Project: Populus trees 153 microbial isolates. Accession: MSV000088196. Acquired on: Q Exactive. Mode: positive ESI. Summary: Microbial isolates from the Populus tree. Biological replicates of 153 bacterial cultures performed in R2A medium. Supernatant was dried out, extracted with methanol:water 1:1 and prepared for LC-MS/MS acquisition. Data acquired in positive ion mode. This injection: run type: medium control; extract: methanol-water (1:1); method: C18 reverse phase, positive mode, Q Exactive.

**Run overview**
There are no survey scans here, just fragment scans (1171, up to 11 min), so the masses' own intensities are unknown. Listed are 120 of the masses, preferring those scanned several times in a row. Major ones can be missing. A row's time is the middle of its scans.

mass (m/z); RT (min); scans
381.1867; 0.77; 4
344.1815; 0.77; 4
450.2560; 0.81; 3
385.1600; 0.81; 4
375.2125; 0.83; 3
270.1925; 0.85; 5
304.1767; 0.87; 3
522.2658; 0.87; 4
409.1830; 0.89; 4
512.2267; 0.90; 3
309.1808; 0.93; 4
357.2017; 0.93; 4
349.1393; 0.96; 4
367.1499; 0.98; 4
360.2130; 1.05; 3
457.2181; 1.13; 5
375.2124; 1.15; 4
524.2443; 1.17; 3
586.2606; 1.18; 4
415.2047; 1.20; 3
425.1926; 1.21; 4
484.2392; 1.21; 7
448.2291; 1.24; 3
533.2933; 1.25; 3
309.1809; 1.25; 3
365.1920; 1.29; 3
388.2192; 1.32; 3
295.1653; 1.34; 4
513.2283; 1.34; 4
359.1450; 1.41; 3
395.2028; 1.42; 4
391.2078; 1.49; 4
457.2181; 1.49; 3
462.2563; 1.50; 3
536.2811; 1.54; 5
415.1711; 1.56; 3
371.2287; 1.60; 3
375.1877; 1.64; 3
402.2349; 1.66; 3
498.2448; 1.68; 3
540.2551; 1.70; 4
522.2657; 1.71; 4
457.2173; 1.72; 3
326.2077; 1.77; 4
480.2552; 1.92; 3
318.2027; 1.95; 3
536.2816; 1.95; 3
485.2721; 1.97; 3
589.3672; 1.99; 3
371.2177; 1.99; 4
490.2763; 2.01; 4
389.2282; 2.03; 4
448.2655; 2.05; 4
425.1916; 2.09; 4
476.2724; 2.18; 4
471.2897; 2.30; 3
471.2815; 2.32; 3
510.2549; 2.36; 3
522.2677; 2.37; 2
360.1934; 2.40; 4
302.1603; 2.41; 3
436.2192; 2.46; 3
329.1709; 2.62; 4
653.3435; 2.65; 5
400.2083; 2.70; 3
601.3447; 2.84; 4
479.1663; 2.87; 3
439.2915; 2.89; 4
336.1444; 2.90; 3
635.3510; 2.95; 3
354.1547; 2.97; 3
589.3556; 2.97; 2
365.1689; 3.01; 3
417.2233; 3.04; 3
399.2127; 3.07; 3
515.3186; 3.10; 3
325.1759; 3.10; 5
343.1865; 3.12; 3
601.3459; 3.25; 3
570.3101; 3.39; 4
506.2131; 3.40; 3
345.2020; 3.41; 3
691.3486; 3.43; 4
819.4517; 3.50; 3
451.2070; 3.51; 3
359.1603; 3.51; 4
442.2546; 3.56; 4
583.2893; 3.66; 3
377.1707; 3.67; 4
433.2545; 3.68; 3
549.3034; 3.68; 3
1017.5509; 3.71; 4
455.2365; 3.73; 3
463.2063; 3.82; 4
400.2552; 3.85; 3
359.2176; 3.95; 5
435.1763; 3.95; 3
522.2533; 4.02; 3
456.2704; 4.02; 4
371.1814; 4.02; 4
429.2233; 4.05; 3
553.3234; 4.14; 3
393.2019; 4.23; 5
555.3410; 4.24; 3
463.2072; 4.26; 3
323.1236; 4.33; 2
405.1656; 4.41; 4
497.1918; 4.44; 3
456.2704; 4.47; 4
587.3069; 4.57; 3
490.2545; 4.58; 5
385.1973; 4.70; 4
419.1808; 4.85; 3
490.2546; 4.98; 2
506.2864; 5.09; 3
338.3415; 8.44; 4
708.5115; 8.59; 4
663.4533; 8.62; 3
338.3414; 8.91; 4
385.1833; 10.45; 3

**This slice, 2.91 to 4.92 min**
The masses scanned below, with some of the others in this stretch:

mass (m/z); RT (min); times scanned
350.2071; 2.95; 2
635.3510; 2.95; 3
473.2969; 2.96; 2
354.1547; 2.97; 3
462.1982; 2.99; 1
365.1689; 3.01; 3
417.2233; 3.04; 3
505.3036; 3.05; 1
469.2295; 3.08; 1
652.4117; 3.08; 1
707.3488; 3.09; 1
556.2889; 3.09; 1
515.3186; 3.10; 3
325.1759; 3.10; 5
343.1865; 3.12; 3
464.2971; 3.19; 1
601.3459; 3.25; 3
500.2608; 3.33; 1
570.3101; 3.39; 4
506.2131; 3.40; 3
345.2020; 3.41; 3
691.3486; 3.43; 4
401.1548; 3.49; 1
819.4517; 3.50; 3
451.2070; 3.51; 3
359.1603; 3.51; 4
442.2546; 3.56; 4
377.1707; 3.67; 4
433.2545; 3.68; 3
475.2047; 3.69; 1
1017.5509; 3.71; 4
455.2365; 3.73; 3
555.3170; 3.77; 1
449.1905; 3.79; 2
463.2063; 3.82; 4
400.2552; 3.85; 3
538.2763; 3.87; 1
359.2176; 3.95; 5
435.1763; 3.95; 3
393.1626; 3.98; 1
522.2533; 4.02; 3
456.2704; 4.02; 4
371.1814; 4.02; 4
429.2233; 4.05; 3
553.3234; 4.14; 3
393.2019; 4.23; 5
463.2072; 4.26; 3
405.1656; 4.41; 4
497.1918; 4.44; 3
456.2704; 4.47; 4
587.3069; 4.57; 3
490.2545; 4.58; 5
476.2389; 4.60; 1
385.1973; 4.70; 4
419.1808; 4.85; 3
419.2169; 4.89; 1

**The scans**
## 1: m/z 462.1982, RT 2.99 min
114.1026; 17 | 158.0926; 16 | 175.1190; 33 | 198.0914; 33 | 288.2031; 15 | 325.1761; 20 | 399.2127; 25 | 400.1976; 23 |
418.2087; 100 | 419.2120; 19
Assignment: Mass differences fit CO2 to 418.2087. By mass alone: 158.0926 C6H12N3O2+, 114.1026 C5H12N3+. Candidate ion formulas, none certain: C21H28N5O7+ 0.18.

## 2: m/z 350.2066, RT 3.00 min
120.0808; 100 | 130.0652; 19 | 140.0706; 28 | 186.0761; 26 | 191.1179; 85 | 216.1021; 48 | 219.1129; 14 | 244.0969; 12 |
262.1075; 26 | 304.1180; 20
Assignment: [M+H]+ of C18H27N3O4; a weak lead is Leu-Ala-Phe, CC(C)CC(N)C(=O)NC(C)C(=O)NC(Cc1ccccc1)C(=O)O or something close to it.
Peak formulas, by exact mass: 262.1075 C14H16NO4+ (loss of C4H12N2); 219.1129 C12H15N2O2+ (loss of C6H13NO2); 216.1021 C13H14NO2+ (loss of C5H14N2O2); 191.1179 C11H15N2O+ (loss of C7H13NO3); 186.0761 C8H12NO4+ (loss of C10H16N2); 140.0706 C7H10NO2+; 130.0652 C9H8N+

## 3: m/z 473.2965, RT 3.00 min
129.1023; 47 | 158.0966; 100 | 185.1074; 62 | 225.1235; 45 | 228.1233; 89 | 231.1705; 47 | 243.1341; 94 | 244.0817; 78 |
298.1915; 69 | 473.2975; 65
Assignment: Best ion formula, uncertain: C22H41N4O7+.
Peak formulas, by exact mass: 473.2975 C22H41N4O7+ (precursor); 244.0817 C10H14NO6+; 243.1341 C11H19N2O4+; 231.1705 C11H23N2O3+; 228.1233 C11H18NO4+; 225.1235 C11H17N2O3+; 185.1074 C12H13N2+; 158.0966 C11H12N+

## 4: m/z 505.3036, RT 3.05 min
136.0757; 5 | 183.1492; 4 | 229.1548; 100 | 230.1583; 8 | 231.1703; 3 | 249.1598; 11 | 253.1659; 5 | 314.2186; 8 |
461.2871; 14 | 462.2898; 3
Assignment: [M+H]+ of C26H40N4O6; a weak lead is Neuromedin N (1-4), CCC(C)C(N)C(=O)N1CCCC1C(=O)NC(Cc1ccc(O)cc1)C(=O)NC(C(=O)O)C(C)CC or something close to it. A better scan would help confirm this.
Peak formulas, by exact mass: 461.2871 C25H39N3O5+•; 253.1659 C12H21N4O2+; 249.1598 C14H21N2O2+; 229.1548 C11H21N2O3+; 136.0757 C8H10NO+

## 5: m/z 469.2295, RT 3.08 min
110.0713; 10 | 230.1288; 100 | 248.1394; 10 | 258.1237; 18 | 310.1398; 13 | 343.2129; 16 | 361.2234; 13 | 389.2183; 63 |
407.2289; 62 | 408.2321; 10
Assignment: By mass alone: 110.0713 C5H8N3+. Candidate ion formulas, none certain: C21H33N4O8+ 0.35.

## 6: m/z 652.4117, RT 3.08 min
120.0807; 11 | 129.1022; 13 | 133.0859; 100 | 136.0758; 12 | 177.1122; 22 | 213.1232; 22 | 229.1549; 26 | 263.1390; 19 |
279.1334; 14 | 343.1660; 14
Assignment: [M+NH4]+ of C28H58O15; probably HO-PEG14-OH, OCCOCCOCCOCCOCCOCCOCCOCCOCCOCCOCCOCCOCCOCCO or a near isomer. Class: Organooxygen compounds.
Chance of each structure for C28H58O15 [M+NH4]+: HO-PEG14-OH, OCCOCCOCCOCCOCCOCCOCCOCCOCCOCCOCCOCCOCCOCCO: 34%; not listed: 66%
Peak formulas, by exact mass: 177.1122 C8H17O4+; 133.0859 C6H13O3+

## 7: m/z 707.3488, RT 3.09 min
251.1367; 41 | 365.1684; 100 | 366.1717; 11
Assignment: Best ion formula, uncertain: C32H52N4NaO12+.
Peak formulas, by exact mass: 251.1367 C11H20N2NaO3+

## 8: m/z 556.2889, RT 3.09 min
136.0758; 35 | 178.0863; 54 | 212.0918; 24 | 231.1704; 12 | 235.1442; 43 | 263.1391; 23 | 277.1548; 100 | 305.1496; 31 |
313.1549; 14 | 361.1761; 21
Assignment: By mass alone: 136.0758 C8H10NO+.

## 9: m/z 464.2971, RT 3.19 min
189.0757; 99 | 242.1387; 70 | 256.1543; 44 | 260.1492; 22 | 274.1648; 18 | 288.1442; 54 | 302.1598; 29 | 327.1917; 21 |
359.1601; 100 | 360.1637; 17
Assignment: Unassigned.

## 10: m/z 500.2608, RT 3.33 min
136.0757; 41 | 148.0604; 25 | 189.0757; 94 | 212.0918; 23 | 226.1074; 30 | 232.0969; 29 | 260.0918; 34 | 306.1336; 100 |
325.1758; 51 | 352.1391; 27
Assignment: Best ion formula, uncertain: C23H38N3O9+. Another ion of the same compound would help confirm this.
Peak formulas, by exact mass: 352.1391 C17H22NO7+ (loss of C6H16N2O2); 325.1758 C16H25N2O5+ (loss of C7H13NO4); 306.1336 C16H20NO5+ (loss of C7H18N2O4); 260.0918 C14H14NO4+; 232.0969 C13H14NO3+; 226.1074 C11H16NO4+; 212.0918 C10H14NO4+; 189.0757 C8H13O5+; 148.0604 C5H10NO4+; 136.0757 C8H10NO+

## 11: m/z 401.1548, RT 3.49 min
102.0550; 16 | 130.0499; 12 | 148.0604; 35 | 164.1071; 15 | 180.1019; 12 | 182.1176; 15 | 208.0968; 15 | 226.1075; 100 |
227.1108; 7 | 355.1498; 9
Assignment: Likely formula C17H24N2O9 ([M+H]+, ion C17H25N2O9+).
Peak formulas, by exact mass: 355.1498 C16H23N2O7+ (loss of CH2O2); 226.1075 C11H16NO4+ (loss of C6H9NO5); 208.0968 C11H14NO3+ (loss of C6H11NO6); 182.1176 C10H16NO2+; 180.1019 C10H14NO2+; 164.1071 C10H14NO+; 148.0604 C5H10NO4+; 130.0499 C5H8NO3+; 102.0550 C4H8NO2+

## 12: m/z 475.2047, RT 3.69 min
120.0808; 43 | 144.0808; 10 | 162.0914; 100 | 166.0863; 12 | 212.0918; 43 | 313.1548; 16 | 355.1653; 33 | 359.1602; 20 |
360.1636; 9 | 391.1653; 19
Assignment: By mass alone: 144.0808 C10H10N+.

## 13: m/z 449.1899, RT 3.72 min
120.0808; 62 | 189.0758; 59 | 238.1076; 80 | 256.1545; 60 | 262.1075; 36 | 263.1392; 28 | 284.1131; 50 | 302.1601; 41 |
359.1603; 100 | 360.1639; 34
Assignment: Likely formula C22H28N2O8 ([M+H]+, ion C22H29N2O8+). A better scan would help confirm this.
Peak formulas, by exact mass: 359.1603 C19H23N2O5+ (loss of C3H6O3); 302.1601 C14H24NO6+ (loss of C8H5NO2); 284.1131 C13H18NO6+ (loss of C9H11NO2); 263.1392 C14H19N2O3+ (loss of C8H10O5); 262.1075 C14H16NO4+ (loss of C8H13NO4); 256.1545 C13H22NO4+ (loss of C9H7NO4); 238.1076 C12H16NO4+; 189.0758 C8H13O5+

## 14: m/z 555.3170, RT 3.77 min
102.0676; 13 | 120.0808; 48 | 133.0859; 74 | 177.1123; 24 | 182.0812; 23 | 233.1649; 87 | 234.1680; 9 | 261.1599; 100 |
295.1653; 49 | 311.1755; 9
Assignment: Best ion formula, uncertain: C30H43N4O6+.
Peak formulas, by exact mass: 311.1755 C19H23N2O2+; 295.1653 C15H23N2O4+; 261.1599 C15H21N2O2+; 233.1649 C14H21N2O+; 182.0812 C9H12NO3+

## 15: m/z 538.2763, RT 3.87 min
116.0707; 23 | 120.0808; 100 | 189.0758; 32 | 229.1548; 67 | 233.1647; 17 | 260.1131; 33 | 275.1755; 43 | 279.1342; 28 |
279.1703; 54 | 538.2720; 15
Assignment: Likely formula C26H39N3O9 ([M+H]+, ion C26H40N3O9+).
Peak formulas, by exact mass: 538.2720 C26H40N3O9+ (precursor); 279.1703 C15H23N2O3+; 279.1342 C14H19N2O4+; 275.1755 C16H23N2O2+; 260.1131 C11H18NO6+; 233.1647 C14H21N2O+; 229.1548 C11H21N2O3+; 189.0758 C8H13O5+; 116.0707 C5H10NO2+

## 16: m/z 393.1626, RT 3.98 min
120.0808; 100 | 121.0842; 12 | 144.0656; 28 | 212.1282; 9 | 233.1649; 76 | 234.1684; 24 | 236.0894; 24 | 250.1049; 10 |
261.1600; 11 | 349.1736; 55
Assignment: Mass differences fit CO2 to 349.1736. By mass alone: 144.0656 C6H10NO3+.

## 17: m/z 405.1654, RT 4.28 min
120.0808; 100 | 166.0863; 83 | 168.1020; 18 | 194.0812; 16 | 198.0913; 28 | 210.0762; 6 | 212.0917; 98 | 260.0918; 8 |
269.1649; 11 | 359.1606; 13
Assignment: Likely formula C20H24N2O7 ([M+H]+, ion C20H25N2O7+). Class: Carboxylic acids and derivatives.
Peak formulas, by exact mass: 359.1606 C19H23N2O5+ (loss of CH2O2); 269.1649 C17H21N2O+ (loss of C3H4O6); 260.0918 C14H14NO4+ (loss of C6H11NO3); 212.0917 C10H14NO4+ (loss of C10H11NO3); 210.0762 C10H12NO4+ (loss of C10H13NO3); 198.0913 C13H12NO+; 194.0812 C10H12NO3+; 168.1020 C9H14NO2+; 166.0863 C9H12NO2+

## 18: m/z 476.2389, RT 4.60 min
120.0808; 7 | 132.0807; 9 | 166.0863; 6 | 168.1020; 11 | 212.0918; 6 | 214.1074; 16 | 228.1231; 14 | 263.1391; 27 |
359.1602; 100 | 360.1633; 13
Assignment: By mass alone: 132.0807 C9H10N+. Candidate ion formulas, none certain: C24H34N3O7+ 0.33.

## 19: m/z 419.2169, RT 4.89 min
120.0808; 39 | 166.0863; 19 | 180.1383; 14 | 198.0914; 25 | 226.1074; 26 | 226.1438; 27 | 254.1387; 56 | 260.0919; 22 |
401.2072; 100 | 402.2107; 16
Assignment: Likely formula C22H30N2O6 ([M+H]+, ion C22H31N2O6+).
Peak formulas, by exact mass: 401.2072 C22H29N2O5+ (loss of H2O); 260.0919 C14H14NO4+ (loss of C8H17NO2); 254.1387 C13H20NO4+ (loss of C9H11NO2); 226.1438 C12H20NO3+ (loss of C10H11NO3); 226.1074 C11H16NO4+ (loss of C11H15NO2); 198.0914 C13H12NO+; 180.1383 C11H18NO+; 166.0863 C9H12NO2+

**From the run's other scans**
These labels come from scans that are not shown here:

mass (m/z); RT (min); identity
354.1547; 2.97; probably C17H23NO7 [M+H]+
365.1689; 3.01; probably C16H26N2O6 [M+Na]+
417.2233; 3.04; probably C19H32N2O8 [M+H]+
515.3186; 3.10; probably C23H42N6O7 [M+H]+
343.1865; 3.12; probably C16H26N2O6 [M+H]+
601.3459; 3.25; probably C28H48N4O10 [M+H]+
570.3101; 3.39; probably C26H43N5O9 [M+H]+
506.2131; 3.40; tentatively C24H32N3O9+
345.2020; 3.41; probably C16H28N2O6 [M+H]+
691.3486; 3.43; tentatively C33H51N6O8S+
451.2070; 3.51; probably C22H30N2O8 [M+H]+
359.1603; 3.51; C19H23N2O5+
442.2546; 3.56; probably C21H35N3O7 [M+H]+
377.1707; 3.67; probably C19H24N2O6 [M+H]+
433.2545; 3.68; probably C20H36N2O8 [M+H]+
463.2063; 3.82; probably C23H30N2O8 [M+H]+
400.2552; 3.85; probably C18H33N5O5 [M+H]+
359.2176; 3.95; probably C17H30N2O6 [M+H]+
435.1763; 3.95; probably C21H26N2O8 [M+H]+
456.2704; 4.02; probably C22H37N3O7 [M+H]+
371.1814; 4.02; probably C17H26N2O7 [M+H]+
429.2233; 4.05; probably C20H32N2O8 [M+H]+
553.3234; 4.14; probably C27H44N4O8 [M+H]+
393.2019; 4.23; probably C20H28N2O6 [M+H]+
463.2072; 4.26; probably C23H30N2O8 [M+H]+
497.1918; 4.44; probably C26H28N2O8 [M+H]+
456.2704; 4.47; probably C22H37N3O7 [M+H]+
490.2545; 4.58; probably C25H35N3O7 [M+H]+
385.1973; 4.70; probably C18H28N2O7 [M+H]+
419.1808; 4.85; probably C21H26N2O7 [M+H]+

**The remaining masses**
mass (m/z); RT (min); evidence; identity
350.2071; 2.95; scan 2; tentatively Leu-Ala-Phe or an isomer, C18H27N3O4 [M+H]+
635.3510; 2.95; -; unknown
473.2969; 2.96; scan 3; tentatively C22H41N4O7+
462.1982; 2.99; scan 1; unknown
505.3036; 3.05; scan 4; tentatively Neuromedin N (1-4) or an isomer, C26H40N4O6 [M+H]+
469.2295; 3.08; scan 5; unknown
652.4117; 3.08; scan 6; likely HO-PEG14-OH or an isomer, C28H58O15 [M+NH4]+, usually a lab contaminant
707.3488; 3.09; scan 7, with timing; probably [2M+Na]+ of the molecule that gives 343.1865 (C16H26N2O6)
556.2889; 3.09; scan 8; unknown
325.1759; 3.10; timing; probably [M+H-H2O]+ of the molecule that gives 343.1865 (C16H26N2O6)
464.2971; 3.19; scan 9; unknown
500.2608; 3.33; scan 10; tentatively C23H38N3O9+
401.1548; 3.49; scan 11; probably C17H24N2O9 [M+H]+
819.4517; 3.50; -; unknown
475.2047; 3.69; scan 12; unknown
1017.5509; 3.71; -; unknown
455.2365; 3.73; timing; probably [M+Na]+ of the molecule that gives 433.2545 (C20H36N2O8)
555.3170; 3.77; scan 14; tentatively C30H43N4O6+
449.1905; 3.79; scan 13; probably C22H28N2O8 [M+H]+
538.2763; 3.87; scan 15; probably C26H39N3O9 [M+H]+
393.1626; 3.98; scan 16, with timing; probably [M+Na]+ of the molecule that gives 371.1814 (C17H26N2O7)
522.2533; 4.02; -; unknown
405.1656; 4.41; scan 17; probably C20H24N2O7 [M+H]+
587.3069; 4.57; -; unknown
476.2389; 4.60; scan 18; unknown
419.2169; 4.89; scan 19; probably C22H30N2O6 [M+H]+

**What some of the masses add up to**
- At 3.12 min, 3 masses probably come from one molecule, C16H26N2O6: 343.1865 [M+H]+, 325.1759 [M+H-H2O]+ and 707.3488 [2M+Na]+.
- At 3.68 min, 2 masses probably come from one molecule, C20H36N2O8: 433.2545 [M+H]+ and 455.2365 [M+Na]+.
- At 4.02 min, 2 masses probably come from one molecule, C17H26N2O7: 371.1814 [M+H]+ and 393.1626 [M+Na]+.